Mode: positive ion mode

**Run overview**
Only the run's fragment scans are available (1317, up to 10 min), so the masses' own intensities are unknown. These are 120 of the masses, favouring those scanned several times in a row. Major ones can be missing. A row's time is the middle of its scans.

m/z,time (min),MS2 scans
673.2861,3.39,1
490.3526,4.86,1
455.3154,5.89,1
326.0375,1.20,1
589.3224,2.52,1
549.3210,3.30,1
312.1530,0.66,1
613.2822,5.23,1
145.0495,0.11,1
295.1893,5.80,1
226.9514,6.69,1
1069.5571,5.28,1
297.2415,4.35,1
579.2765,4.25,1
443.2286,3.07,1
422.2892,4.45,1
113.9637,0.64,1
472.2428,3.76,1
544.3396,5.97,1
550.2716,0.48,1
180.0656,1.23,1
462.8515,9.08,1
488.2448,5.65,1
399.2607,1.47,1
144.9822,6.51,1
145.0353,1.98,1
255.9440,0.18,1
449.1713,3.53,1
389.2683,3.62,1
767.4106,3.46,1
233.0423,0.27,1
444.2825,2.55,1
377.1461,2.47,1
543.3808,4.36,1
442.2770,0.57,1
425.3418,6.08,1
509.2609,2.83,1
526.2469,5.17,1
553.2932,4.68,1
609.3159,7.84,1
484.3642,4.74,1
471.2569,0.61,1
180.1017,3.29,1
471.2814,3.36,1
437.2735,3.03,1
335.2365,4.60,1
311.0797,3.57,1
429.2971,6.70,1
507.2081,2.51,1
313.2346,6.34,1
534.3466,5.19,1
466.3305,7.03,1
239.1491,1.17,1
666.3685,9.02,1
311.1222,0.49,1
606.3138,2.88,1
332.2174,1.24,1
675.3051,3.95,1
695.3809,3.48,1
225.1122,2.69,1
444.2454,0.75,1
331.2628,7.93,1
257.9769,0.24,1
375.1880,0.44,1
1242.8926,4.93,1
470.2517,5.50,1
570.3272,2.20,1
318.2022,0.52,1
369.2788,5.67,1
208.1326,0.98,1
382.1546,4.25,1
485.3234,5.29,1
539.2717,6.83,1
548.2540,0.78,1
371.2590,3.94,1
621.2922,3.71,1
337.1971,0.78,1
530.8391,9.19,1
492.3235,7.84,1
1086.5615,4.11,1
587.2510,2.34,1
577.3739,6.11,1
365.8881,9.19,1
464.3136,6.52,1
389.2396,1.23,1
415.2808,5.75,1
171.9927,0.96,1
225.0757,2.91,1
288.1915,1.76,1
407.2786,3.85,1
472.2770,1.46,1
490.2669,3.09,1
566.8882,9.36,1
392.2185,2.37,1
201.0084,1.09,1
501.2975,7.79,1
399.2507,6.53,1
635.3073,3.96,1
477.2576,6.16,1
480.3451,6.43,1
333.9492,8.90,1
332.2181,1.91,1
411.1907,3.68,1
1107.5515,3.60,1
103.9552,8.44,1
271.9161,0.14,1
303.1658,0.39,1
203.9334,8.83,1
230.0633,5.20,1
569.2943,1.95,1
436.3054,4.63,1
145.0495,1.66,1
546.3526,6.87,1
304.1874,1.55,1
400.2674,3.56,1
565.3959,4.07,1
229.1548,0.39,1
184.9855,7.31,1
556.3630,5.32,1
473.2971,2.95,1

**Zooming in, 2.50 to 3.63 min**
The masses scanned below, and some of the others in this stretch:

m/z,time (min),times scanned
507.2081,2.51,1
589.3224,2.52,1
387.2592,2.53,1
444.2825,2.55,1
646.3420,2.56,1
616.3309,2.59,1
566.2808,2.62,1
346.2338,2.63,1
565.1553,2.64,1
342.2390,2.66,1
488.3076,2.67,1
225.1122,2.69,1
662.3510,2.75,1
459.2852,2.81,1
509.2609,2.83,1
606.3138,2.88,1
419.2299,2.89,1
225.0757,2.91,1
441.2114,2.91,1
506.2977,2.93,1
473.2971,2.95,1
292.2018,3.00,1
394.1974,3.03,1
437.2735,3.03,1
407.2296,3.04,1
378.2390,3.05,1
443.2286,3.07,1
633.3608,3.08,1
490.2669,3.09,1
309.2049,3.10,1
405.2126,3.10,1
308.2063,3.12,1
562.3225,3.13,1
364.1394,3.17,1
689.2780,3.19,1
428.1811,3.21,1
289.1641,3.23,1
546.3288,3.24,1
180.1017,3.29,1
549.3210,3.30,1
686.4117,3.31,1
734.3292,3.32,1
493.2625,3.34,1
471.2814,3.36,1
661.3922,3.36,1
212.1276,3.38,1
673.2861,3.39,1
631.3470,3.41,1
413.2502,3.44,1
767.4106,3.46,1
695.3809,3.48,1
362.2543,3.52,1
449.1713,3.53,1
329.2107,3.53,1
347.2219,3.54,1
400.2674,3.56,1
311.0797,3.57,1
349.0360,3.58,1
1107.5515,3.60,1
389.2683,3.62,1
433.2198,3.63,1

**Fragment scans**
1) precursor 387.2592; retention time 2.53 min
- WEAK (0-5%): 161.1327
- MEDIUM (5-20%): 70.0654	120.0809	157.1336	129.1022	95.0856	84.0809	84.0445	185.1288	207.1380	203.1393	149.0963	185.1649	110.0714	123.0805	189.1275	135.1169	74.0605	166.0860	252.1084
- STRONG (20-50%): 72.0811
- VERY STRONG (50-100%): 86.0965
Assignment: Ion C18H35N4O5+, likely [M+H]+ of C18H34N4O5; structure open.
Peak assignments:
- 207.1380 C13H19O2+ (C5H16N4O3 lost)
- 203.1393 C9H19N2O3+ (C9H16N2O2 lost)
- 189.1275 C13H17O+
- 185.1649 C10H21N2O+
- 185.1288 C9H17N2O2+
- 166.0860 C9H12NO2+
- 161.1327 C12H17+
- 157.1336 C8H17N2O+
- 149.0963 C10H13O+
- 135.1169 C10H15+
- 129.1022 C6H13N2O+
- 123.0805 C8H11O+
- 120.0809 C8H10N+
- 110.0714 C5H8N3+
- 95.0856 C7H11+
- 86.0965 C5H12N+
- 84.0809 C5H10N+
- 84.0445 C4H6NO+
- 74.0605 C3H8NO+
- 72.0811 C4H10N+
- 70.0654 C4H8N+
Structure candidates for C18H34N4O5 [M+H]+, most likely first:
- CCC(C)C(N)C(=O)NC(C)C(=O)NC(C)C(=O)NC(C(=O)O)C(C)CC (0.09)
- CCC(C)C(NC(=O)C(NC(=O)C(C)NC(=O)C(C)N)C(C)CC)C(=O)O (0.06)
- CCC(C)C(NC(=O)C(C)NC(=O)C(C)NC(=O)C(N)CC(C)C)C(=O)O (in silico) (0.03)
- something else (0.82)

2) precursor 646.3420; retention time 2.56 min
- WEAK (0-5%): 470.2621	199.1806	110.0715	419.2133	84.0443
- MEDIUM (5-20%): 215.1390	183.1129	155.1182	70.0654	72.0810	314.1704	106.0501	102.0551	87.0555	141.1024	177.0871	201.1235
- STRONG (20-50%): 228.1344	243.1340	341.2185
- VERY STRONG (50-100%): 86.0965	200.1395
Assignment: Ion C27H48N7O11+, likely [M+H]+ of C27H47N7O11; structure open.
Peak assignments:
- 314.1704 C14H24N3O5+
- 243.1340 C11H19N2O4+
- 228.1344 C10H18N3O3+
- 215.1390 C10H19N2O3+
- 201.1235 C9H17N2O3+
- 200.1395 C9H18N3O2+
- 183.1129 C9H15N2O2+
- 177.0871 C6H13N2O4+
- 155.1182 C8H15N2O+
- 141.1024 C7H13N2O+
- 106.0501 C3H8NO3+
- 102.0551 C4H8NO2+
- 87.0555 C3H7N2O+
- 86.0965 C5H12N+
- 72.0810 C4H10N+
- 70.0654 C4H8N+

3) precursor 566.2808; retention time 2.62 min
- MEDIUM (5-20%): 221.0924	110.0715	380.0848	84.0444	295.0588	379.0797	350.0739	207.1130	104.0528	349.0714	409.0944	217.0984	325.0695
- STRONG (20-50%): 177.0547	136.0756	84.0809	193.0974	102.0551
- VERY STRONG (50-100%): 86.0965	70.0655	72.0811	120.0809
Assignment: Low-mass fragments fit 120.0809 C8H10N+, 102.0551 C4H8NO2+, 86.0965 C5H12N+, 84.0809 C5H10N+, 84.0444 C4H6NO+, 72.0811 C4H10N+, 70.0655 C4H8N+. Possible markers: 120.0809 (phenylalanine immonium), 86.0965 (leucine or isoleucine immonium), 84.0809 (lysine or pipecolate immonium).

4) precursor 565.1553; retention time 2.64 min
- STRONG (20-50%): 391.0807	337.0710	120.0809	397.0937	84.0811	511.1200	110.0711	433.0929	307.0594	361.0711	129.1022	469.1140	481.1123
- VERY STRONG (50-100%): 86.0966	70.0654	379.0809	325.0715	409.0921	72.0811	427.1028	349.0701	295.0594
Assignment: Low-mass fragments fit 129.1022 C6H13N2O+, 120.0809 C8H10N+, 110.0711 C5H8N3+, 86.0966 C5H12N+, 84.0811 C5H10N+, 72.0811 C4H10N+, 70.0654 C4H8N+. Possible markers: 120.0809 (phenylalanine immonium), 110.0711 (histidine immonium), 86.0966 (leucine or isoleucine immonium).

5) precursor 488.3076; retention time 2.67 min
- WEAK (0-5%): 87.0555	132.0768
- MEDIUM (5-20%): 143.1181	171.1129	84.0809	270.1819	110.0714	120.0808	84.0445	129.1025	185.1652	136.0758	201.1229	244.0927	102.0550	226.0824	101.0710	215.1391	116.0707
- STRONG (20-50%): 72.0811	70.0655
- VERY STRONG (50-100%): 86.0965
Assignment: Ion C22H42N5O7+, likely [M+H]+ of C22H41N5O7; structure open. Class: Carboxylic acids and derivatives. This scan alone may not settle the call.
Peak assignments:
- 270.1819 C13H24N3O3+
- 244.0927 C9H14N3O5+
- 226.0824 C9H12N3O4+
- 215.1391 C10H19N2O3+
- 201.1229 C9H17N2O3+
- 185.1652 C10H21N2O+
- 171.1129 C8H15N2O2+
- 143.1181 C7H15N2O+
- 136.0758 C8H10NO+
- 132.0768 C4H10N3O2+
- 129.1025 C6H13N2O+
- 120.0808 C8H10N+
- 116.0707 C5H10NO2+
- 110.0714 C5H8N3+
- 102.0550 C4H8NO2+
- 101.0710 C4H9N2O+
- 87.0555 C3H7N2O+
- 86.0965 C5H12N+
- 84.0809 C5H10N+
- 84.0445 C4H6NO+
- 72.0811 C4H10N+
- 70.0655 C4H8N+

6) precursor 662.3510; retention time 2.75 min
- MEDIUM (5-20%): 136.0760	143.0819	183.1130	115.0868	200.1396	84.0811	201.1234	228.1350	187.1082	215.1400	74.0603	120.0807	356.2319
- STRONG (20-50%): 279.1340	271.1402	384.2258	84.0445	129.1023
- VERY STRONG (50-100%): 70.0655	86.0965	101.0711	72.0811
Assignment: Ion C31H48N7O9+, likely [M+H]+ of C31H47N7O9; structure open.
Peak assignments:
- 228.1350 C10H18N3O3+
- 215.1400 C10H19N2O3+
- 201.1234 C9H17N2O3+
- 200.1396 C9H18N3O2+
- 187.1082 C8H15N2O3+
- 183.1130 C9H15N2O2+
- 143.0819 C6H11N2O2+
- 136.0760 C8H10NO+
- 129.1023 C6H13N2O+
- 120.0807 C8H10N+
- 115.0868 C5H11N2O+
- 101.0711 C4H9N2O+
- 86.0965 C5H12N+
- 84.0811 C5H10N+
- 84.0445 C4H6NO+
- 74.0603 C3H8NO+
- 72.0811 C4H10N+
- 70.0655 C4H8N+
Structure candidates for C31H47N7O9 [M+H]+, most likely first:
- CC(C)C(NC(=O)C(N)CCC(N)=O)C(=O)NCC(=O)NC(C(=O)N1CCCC1C(=O)NC(Cc1ccc(O)cc1)C(=O)O)C(C)C (in silico) (0.19)
- something else (0.81)

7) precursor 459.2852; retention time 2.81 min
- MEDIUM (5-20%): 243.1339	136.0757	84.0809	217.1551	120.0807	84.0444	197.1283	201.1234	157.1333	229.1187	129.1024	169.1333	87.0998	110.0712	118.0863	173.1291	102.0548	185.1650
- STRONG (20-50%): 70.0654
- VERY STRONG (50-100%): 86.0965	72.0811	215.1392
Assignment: Candidate ion formulas, none certain: C26H39N2O5+, score 0.52. Assuming C26H39N2O5+: fragments: 243.1339 C11H19N2O4+, 229.1187 C10H17N2O4+, 217.1551 C10H21N2O3+, 215.1392 C10H19N2O3+, 201.1234 C9H17N2O3+, 197.1283 C10H17N2O2+, 185.1650 C10H21N2O+, 173.1291 C8H17N2O2+, 169.1333 C9H17N2O+, 157.1333 C8H17N2O+, 136.0757 C8H10NO+, 129.1024 C6H13N2O+, 120.0807 C8H10N+, 118.0863 C5H12NO2+, 102.0548 C4H8NO2+, 86.0965 C5H12N+, 84.0809 C5H10N+, 84.0444 C4H6NO+, 72.0811 C4H10N+, 70.0654 C4H8N+.

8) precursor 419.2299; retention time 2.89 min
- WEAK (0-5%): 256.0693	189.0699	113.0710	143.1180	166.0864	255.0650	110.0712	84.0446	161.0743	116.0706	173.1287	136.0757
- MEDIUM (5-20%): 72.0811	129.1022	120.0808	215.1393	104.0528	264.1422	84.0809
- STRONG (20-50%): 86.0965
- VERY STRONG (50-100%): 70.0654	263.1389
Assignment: Tentative composition C21H31N4O5+.
Peak assignments:
- 263.1389 C14H19N2O3+ (C7H12N2O2 lost)
- 215.1393 C10H19N2O3+
- 129.1022 C6H13N2O+
- 120.0808 C8H10N+
- 86.0965 C5H12N+
- 84.0809 C5H10N+
- 72.0811 C4H10N+
- 70.0654 C4H8N+
Structure candidates for C21H30N4O5 [M+H]+, most likely first:
- CC(C)C(NC(=O)CN)C(=O)N1CCCC1C(=O)NC(Cc1ccccc1)C(=O)O (in silico) (0.20)
- something else (0.80)

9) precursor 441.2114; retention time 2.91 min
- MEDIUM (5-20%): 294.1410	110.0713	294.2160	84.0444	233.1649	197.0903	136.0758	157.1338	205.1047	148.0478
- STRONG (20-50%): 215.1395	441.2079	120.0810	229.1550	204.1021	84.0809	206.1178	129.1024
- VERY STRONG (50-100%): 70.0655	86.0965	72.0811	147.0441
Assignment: [M+H]+ of C23H28N4O5; a weak lead is Phe-Gln-Phe, NC(=O)CCC(NC(=O)C(N)Cc1ccccc1)C(=O)NC(Cc1ccccc1)C(=O)O or something close to it. This scan alone may not settle the call.
Peak assignments:
- 233.1649 C14H21N2O+
- 229.1550 C11H21N2O3+
- 215.1395 C10H19N2O3+
- 206.1178 C12H16NO2+
- 204.1021 C12H14NO2+
- 157.1338 C8H17N2O+
- 147.0441 C9H7O2+
- 136.0758 C8H10NO+
- 129.1024 C6H13N2O+
- 120.0810 C8H10N+
- 110.0713 C5H8N3+
- 86.0965 C5H12N+
- 84.0809 C5H10N+
- 84.0444 C4H6NO+
- 72.0811 C4H10N+
- 70.0655 C4H8N+

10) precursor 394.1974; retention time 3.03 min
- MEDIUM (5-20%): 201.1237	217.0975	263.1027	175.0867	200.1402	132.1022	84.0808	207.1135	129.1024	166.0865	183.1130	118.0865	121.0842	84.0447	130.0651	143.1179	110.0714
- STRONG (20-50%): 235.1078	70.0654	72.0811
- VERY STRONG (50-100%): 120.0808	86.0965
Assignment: Ion C19H28N3O6+, likely [M+H]+ of C19H27N3O6; structure open. Class: Polypeptides.
Peak assignments:
- 263.1027 C13H15N2O4+ (C6H13NO2 lost)
- 235.1078 C12H15N2O3+ (C7H13NO3 lost)
- 217.0975 C12H13N2O2+ (C7H15NO4 lost)
- 207.1135 C11H15N2O2+ (C8H13NO4 lost)
- 201.1237 C9H17N2O3+ (C10H11NO3 lost)
- 200.1402 C9H18N3O2+ (C10H10O4 lost)
- 183.1130 C9H15N2O2+
- 175.0867 C10H11N2O+
- 166.0865 C9H12NO2+
- 143.1179 C7H15N2O+
- 132.1022 C6H14NO2+
- 130.0651 C9H8N+
- 129.1024 C6H13N2O+
- 120.0808 C8H10N+
- 118.0865 C5H12NO2+
- 110.0714 C5H8N3+
- 86.0965 C5H12N+
- 84.0808 C5H10N+
- 84.0447 C4H6NO+
- 72.0811 C4H10N+
- 70.0654 C4H8N+
Structure candidates for C19H27N3O6 [M+H]+, most likely first:
- Asp-Phe-Ile, CCC(C)C(NC(=O)C(Cc1ccccc1)NC(=O)C(N)CC(=O)O)C(=O)O (0.17)
- Asp-Ile-Phe, CCC(C)C(NC(=O)C(N)CC(=O)O)C(=O)NC(Cc1ccccc1)C(=O)O (0.04)
- something else (0.79)

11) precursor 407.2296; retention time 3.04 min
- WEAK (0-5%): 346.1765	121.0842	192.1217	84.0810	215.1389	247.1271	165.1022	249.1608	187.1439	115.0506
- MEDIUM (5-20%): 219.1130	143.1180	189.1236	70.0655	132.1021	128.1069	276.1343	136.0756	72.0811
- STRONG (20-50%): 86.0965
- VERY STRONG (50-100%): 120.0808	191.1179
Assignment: Ion C20H31N4O5+, likely [M+H]+ of C20H30N4O5; structure open. Class: Polypeptides.
Peak assignments:
- 346.1765 C18H24N3O4+ (C2H7NO lost)
- 276.1343 C14H18N3O3+ (C6H13NO2 lost)
- 219.1130 C12H15N2O2+ (C8H16N2O3 lost)
- 191.1179 C11H15N2O+
- 189.1236 C8H17N2O3+
- 143.1180 C7H15N2O+
- 136.0756 C8H10NO+
- 132.1021 C6H14NO2+
- 128.1069 C7H14NO+
- 120.0808 C8H10N+
- 86.0965 C5H12N+
- 72.0811 C4H10N+
- 70.0655 C4H8N+
Structure candidates for C20H30N4O5 [M+H]+, most likely first:
- CCC(C)C(NC(=O)CNC(=O)C(Cc1ccccc1)NC(=O)C(C)N)C(=O)O (in silico) (0.10)
- CC(C)CC(NC(=O)CNC(=O)C(Cc1ccccc1)NC(=O)C(C)N)C(=O)O (in silico) (0.03)
- something else (0.87)

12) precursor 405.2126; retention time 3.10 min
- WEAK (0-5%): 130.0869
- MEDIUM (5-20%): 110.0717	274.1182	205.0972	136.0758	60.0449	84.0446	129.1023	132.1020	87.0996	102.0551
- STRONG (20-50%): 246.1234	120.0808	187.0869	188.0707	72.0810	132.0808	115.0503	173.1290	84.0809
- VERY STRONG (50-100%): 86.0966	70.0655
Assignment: Ion C20H29N4O5+, likely [M+H]+ of C20H28N4O5; structure open. Class: Carboxylic acids and derivatives.
Peak assignments:
- 274.1182 C14H16N3O3+ (C6H13NO2 lost)
- 246.1234 C13H16N3O2+ (C7H13NO3 lost)
- 205.0972 C11H13N2O2+
- 188.0707 C11H10NO2+
- 187.0869 C11H11N2O+
- 173.1290 C8H17N2O2+
- 136.0758 C8H10NO+
- 132.1020 C6H14NO2+
- 132.0808 C9H10N+
- 130.0869 C6H12NO2+
- 129.1023 C6H13N2O+
- 120.0808 C8H10N+
- 115.0503 C4H7N2O2+
- 110.0717 C5H8N3+
- 102.0551 C4H8NO2+
- 86.0966 C5H12N+
- 84.0809 C5H10N+
- 84.0446 C4H6NO+
- 72.0810 C4H10N+
- 70.0655 C4H8N+
- 60.0449 C2H6NO+
Structure candidates for C20H28N4O5 [M+H]+, most likely first:
- CCC(C)C(NC(=O)C(Cc1c[nH]c2ccccc12)NC(=O)C(N)CO)C(=O)O (0.22)
- CC(C)CC(NC(=O)C(Cc1c[nH]c2ccccc12)NC(=O)C(N)CO)C(=O)O (0.09)
- something else (0.69)

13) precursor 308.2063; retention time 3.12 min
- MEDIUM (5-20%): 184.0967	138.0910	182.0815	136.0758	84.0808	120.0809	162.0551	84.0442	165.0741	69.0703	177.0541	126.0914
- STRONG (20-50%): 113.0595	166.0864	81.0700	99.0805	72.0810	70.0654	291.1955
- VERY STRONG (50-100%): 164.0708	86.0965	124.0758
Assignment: Composition C14H30NO6+; not identified further. This scan alone may not settle the call.
Peak assignments:
- 166.0864 C9H12NO2+
- 164.0708 C9H10NO2+
- 113.0595 C6H9O2+
- 99.0805 C6H11O+
- 81.0700 C6H9+
- 69.0703 C5H9+

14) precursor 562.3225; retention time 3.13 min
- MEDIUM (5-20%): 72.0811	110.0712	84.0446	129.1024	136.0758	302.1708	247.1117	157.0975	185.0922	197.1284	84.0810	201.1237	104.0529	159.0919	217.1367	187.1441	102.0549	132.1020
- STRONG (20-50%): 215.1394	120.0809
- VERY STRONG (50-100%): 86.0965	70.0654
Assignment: Candidate ion formulas, none certain: C28H44N5O7+, score 0.17. Low-mass fragments fit 159.0919 C10H11N2+, 157.0975 C7H13N2O2+, 136.0758 C8H10NO+, 132.1020 C6H14NO2+, 129.1024 C6H13N2O+, 120.0809 C8H10N+, 110.0712 C5H8N3+, 102.0549 C4H8NO2+, 86.0965 C5H12N+, 84.0810 C5H10N+, 84.0446 C4H6NO+, 72.0811 C4H10N+, 70.0654 C4H8N+. Possible markers: 120.0809 (phenylalanine immonium), 86.0965 (leucine or isoleucine immonium), 70.0654 (proline immonium).

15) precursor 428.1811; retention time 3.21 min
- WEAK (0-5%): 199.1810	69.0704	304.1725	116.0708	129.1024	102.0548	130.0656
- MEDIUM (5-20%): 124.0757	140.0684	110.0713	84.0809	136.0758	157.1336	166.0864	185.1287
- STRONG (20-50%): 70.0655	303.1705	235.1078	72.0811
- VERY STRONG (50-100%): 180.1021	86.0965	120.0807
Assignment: [M+H]+ of C22H25N3O6; a weak lead is Phe-Asp-Phe, NC(Cc1ccccc1)C(=O)NC(CC(=O)O)C(=O)NC(Cc1ccccc1)C(=O)O or something close to it. This scan alone may not settle the call.
Peak assignments:
- 303.1705 C17H23N2O3+ (C5H3NO3 lost)
- 235.1078 C12H15N2O3+ (C10H11NO3 lost)
- 185.1287 C9H17N2O2+
- 180.1021 C10H14NO2+
- 166.0864 C9H12NO2+
- 157.1336 C8H17N2O+
- 136.0758 C8H10NO+
- 124.0757 C7H10NO+
- 120.0807 C8H10N+
- 110.0713 C5H8N3+
- 86.0965 C5H12N+
- 84.0809 C5H10N+
- 72.0811 C4H10N+
- 70.0655 C4H8N+
- 69.0704 C5H9+
Structure candidates for C22H25N3O6 [M+H]+, most likely first:
- Phe-Asp-Phe, NC(Cc1ccccc1)C(=O)NC(CC(=O)O)C(=O)NC(Cc1ccccc1)C(=O)O (0.42)
- something else (0.58)

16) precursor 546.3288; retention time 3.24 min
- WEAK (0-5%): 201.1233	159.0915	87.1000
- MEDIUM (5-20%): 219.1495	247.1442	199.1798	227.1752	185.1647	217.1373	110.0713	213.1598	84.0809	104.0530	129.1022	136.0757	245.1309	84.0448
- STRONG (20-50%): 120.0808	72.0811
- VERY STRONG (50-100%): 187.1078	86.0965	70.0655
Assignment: Candidate ion formulas, none certain: C28H44N5O6+, score 0.16. Low-mass fragments fit 120.0808 C8H10N+, 110.0713 C5H8N3+, 86.0965 C5H12N+, 84.0809 C5H10N+, 84.0448 C4H6NO+, 72.0811 C4H10N+, 70.0655 C4H8N+. Possible markers: 120.0808 (phenylalanine immonium), 86.0965 (leucine or isoleucine immonium), 70.0655 (proline immonium).

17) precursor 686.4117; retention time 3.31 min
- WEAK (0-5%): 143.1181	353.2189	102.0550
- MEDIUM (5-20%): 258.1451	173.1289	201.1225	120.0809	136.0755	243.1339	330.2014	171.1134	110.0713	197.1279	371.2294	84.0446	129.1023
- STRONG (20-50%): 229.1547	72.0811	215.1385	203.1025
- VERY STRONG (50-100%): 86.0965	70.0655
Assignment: Low-mass fragments fit 129.1023 C6H13N2O+, 120.0809 C8H10N+, 110.0713 C5H8N3+, 86.0965 C5H12N+, 84.0446 C4H6NO+, 72.0811 C4H10N+, 70.0655 C4H8N+. Possible markers: 86.0965 (leucine or isoleucine immonium), 70.0655 (proline immonium).

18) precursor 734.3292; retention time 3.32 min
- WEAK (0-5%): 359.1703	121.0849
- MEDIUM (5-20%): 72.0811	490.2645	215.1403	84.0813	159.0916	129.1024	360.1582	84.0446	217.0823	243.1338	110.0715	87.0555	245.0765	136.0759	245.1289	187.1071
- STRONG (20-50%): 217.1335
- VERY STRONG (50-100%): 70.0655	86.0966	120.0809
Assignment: Low-mass fragments fit 159.0916 C10H11N2+, 136.0759 C8H10NO+, 129.1024 C6H13N2O+, 120.0809 C8H10N+, 87.0555 C3H7N2O+, 86.0966 C5H12N+, 84.0813 C5H10N+, 84.0446 C4H6NO+, 72.0811 C4H10N+, 70.0655 C4H8N+. Possible markers: 120.0809 (phenylalanine immonium), 86.0966 (leucine or isoleucine immonium), 70.0655 (proline immonium).

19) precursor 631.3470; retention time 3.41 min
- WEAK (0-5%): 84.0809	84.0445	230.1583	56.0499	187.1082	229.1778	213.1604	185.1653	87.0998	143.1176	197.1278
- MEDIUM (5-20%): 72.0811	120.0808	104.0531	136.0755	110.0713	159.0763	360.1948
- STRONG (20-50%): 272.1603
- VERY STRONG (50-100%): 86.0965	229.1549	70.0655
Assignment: Low-mass fragments fit 159.0763 C6H11N2O3+, 120.0808 C8H10N+, 110.0713 C5H8N3+, 86.0965 C5H12N+, 72.0811 C4H10N+, 70.0655 C4H8N+. Possible markers: 86.0965 (leucine or isoleucine immonium), 70.0655 (proline immonium).

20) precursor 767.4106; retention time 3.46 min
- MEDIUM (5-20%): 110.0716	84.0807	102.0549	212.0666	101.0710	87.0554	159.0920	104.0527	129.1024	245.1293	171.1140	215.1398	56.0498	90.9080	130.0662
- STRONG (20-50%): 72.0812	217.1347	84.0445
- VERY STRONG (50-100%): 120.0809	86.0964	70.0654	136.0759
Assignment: Low-mass fragments fit 159.0920 C10H11N2+, 136.0759 C8H10NO+, 129.1024 C6H13N2O+, 120.0809 C8H10N+, 102.0549 C4H8NO2+, 101.0710 C4H9N2O+, 87.0554 C3H7N2O+, 86.0964 C5H12N+, 84.0807 C5H10N+, 84.0445 C4H6NO+, 72.0812 C4H10N+, 70.0654 C4H8N+, 56.0498 C3H6N+. Possible markers: 136.0759 (tyrosine immonium), 120.0809 (phenylalanine immonium), 86.0964 (leucine or isoleucine immonium).

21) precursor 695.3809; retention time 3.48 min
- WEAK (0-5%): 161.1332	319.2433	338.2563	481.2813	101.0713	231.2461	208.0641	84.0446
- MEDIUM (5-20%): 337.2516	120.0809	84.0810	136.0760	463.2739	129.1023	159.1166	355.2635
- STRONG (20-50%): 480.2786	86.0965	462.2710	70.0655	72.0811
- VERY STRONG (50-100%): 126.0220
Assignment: Low-mass fragments fit 159.1166 C12H15+, 136.0760 C8H10NO+, 129.1023 C6H13N2O+, 120.0809 C8H10N+, 86.0965 C5H12N+, 84.0810 C5H10N+, 72.0811 C4H10N+, 70.0655 C4H8N+. Possible markers: 86.0965 (leucine or isoleucine immonium), 70.0655 (proline immonium).

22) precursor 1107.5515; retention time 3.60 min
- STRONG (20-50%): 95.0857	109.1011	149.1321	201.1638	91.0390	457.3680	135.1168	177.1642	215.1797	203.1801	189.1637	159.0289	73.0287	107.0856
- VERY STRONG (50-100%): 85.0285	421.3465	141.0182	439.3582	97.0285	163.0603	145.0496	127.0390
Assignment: Low-mass fragments fit 149.1321 C11H17+, 135.1168 C10H15+, 127.0390 C6H7O3+, 109.1011 C8H13+, 107.0856 C8H11+, 97.0285 C5H5O2+, 95.0857 C7H11+, 91.0390 C3H7O3+, 85.0285 C4H5O2+, 73.0287 C3H5O2+.

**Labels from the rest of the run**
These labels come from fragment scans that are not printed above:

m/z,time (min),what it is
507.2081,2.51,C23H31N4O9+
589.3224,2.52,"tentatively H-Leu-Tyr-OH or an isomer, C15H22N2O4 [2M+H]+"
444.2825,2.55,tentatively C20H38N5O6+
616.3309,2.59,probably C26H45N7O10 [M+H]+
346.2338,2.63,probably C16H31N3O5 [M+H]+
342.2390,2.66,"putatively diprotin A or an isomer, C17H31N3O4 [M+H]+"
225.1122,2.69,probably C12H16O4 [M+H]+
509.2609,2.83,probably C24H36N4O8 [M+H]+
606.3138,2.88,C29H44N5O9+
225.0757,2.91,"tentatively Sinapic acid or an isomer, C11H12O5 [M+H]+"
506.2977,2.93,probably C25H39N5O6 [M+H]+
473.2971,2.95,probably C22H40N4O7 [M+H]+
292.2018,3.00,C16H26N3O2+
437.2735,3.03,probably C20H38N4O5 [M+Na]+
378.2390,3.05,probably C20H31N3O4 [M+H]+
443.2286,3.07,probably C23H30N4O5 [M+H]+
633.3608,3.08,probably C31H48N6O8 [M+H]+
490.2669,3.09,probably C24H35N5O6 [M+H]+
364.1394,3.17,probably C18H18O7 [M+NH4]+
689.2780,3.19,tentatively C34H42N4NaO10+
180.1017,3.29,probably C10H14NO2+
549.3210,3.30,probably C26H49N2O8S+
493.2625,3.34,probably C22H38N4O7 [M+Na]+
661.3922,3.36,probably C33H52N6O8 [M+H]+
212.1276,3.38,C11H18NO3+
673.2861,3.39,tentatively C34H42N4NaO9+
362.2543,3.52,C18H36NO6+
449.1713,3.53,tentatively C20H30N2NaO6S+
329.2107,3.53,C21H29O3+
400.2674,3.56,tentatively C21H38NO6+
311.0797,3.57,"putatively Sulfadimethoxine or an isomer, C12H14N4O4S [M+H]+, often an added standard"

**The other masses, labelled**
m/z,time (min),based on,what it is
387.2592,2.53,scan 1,probably C18H34N4O5 [M+H]+
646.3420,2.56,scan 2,probably C27H47N7O11 [M+H]+
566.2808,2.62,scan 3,not assigned
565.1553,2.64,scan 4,not assigned
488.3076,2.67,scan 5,probably C22H41N5O7 [M+H]+
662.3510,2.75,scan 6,probably C31H47N7O9 [M+H]+
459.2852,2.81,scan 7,not assigned
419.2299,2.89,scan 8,tentatively C21H31N4O5+
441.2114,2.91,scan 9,"tentatively Phe-Gln-Phe or an isomer, C23H28N4O5 [M+H]+"
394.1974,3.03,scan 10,probably C19H27N3O6 [M+H]+
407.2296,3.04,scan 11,probably C20H30N4O5 [M+H]+
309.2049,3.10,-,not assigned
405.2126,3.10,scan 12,probably C20H28N4O5 [M+H]+
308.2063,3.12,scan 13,probably C14H30NO6+
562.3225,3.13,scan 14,not assigned
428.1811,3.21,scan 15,"tentatively Phe-Asp-Phe or an isomer, C22H25N3O6 [M+H]+"
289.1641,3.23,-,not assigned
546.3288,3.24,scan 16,not assigned
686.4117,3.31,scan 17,not assigned
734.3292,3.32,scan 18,not assigned
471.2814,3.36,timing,probably [M+H]+ of the molecule that gives 493.2625 (C22H38N4O7)
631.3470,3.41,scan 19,not assigned
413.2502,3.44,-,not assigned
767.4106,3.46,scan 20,not assigned
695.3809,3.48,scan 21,not assigned
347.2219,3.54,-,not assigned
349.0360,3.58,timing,"probably [M+K]+ of the molecule that gives 311.0797 (putatively Sulfadimethoxine or an isomer), often an added standard"
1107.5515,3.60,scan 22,not assigned
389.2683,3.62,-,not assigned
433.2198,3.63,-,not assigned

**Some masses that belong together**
- At 3.34 min, 2 masses probably come from one molecule, C22H38N4O7: 493.2625 [M+Na]+ and 471.2814 [M+H]+.
- At 3.57 min, 2 masses probably come from one molecule, putatively Sulfadimethoxine or an isomer (C12H14N4O4S), often an added standard: 311.0797 [M+H]+ and 349.0360 [M+K]+.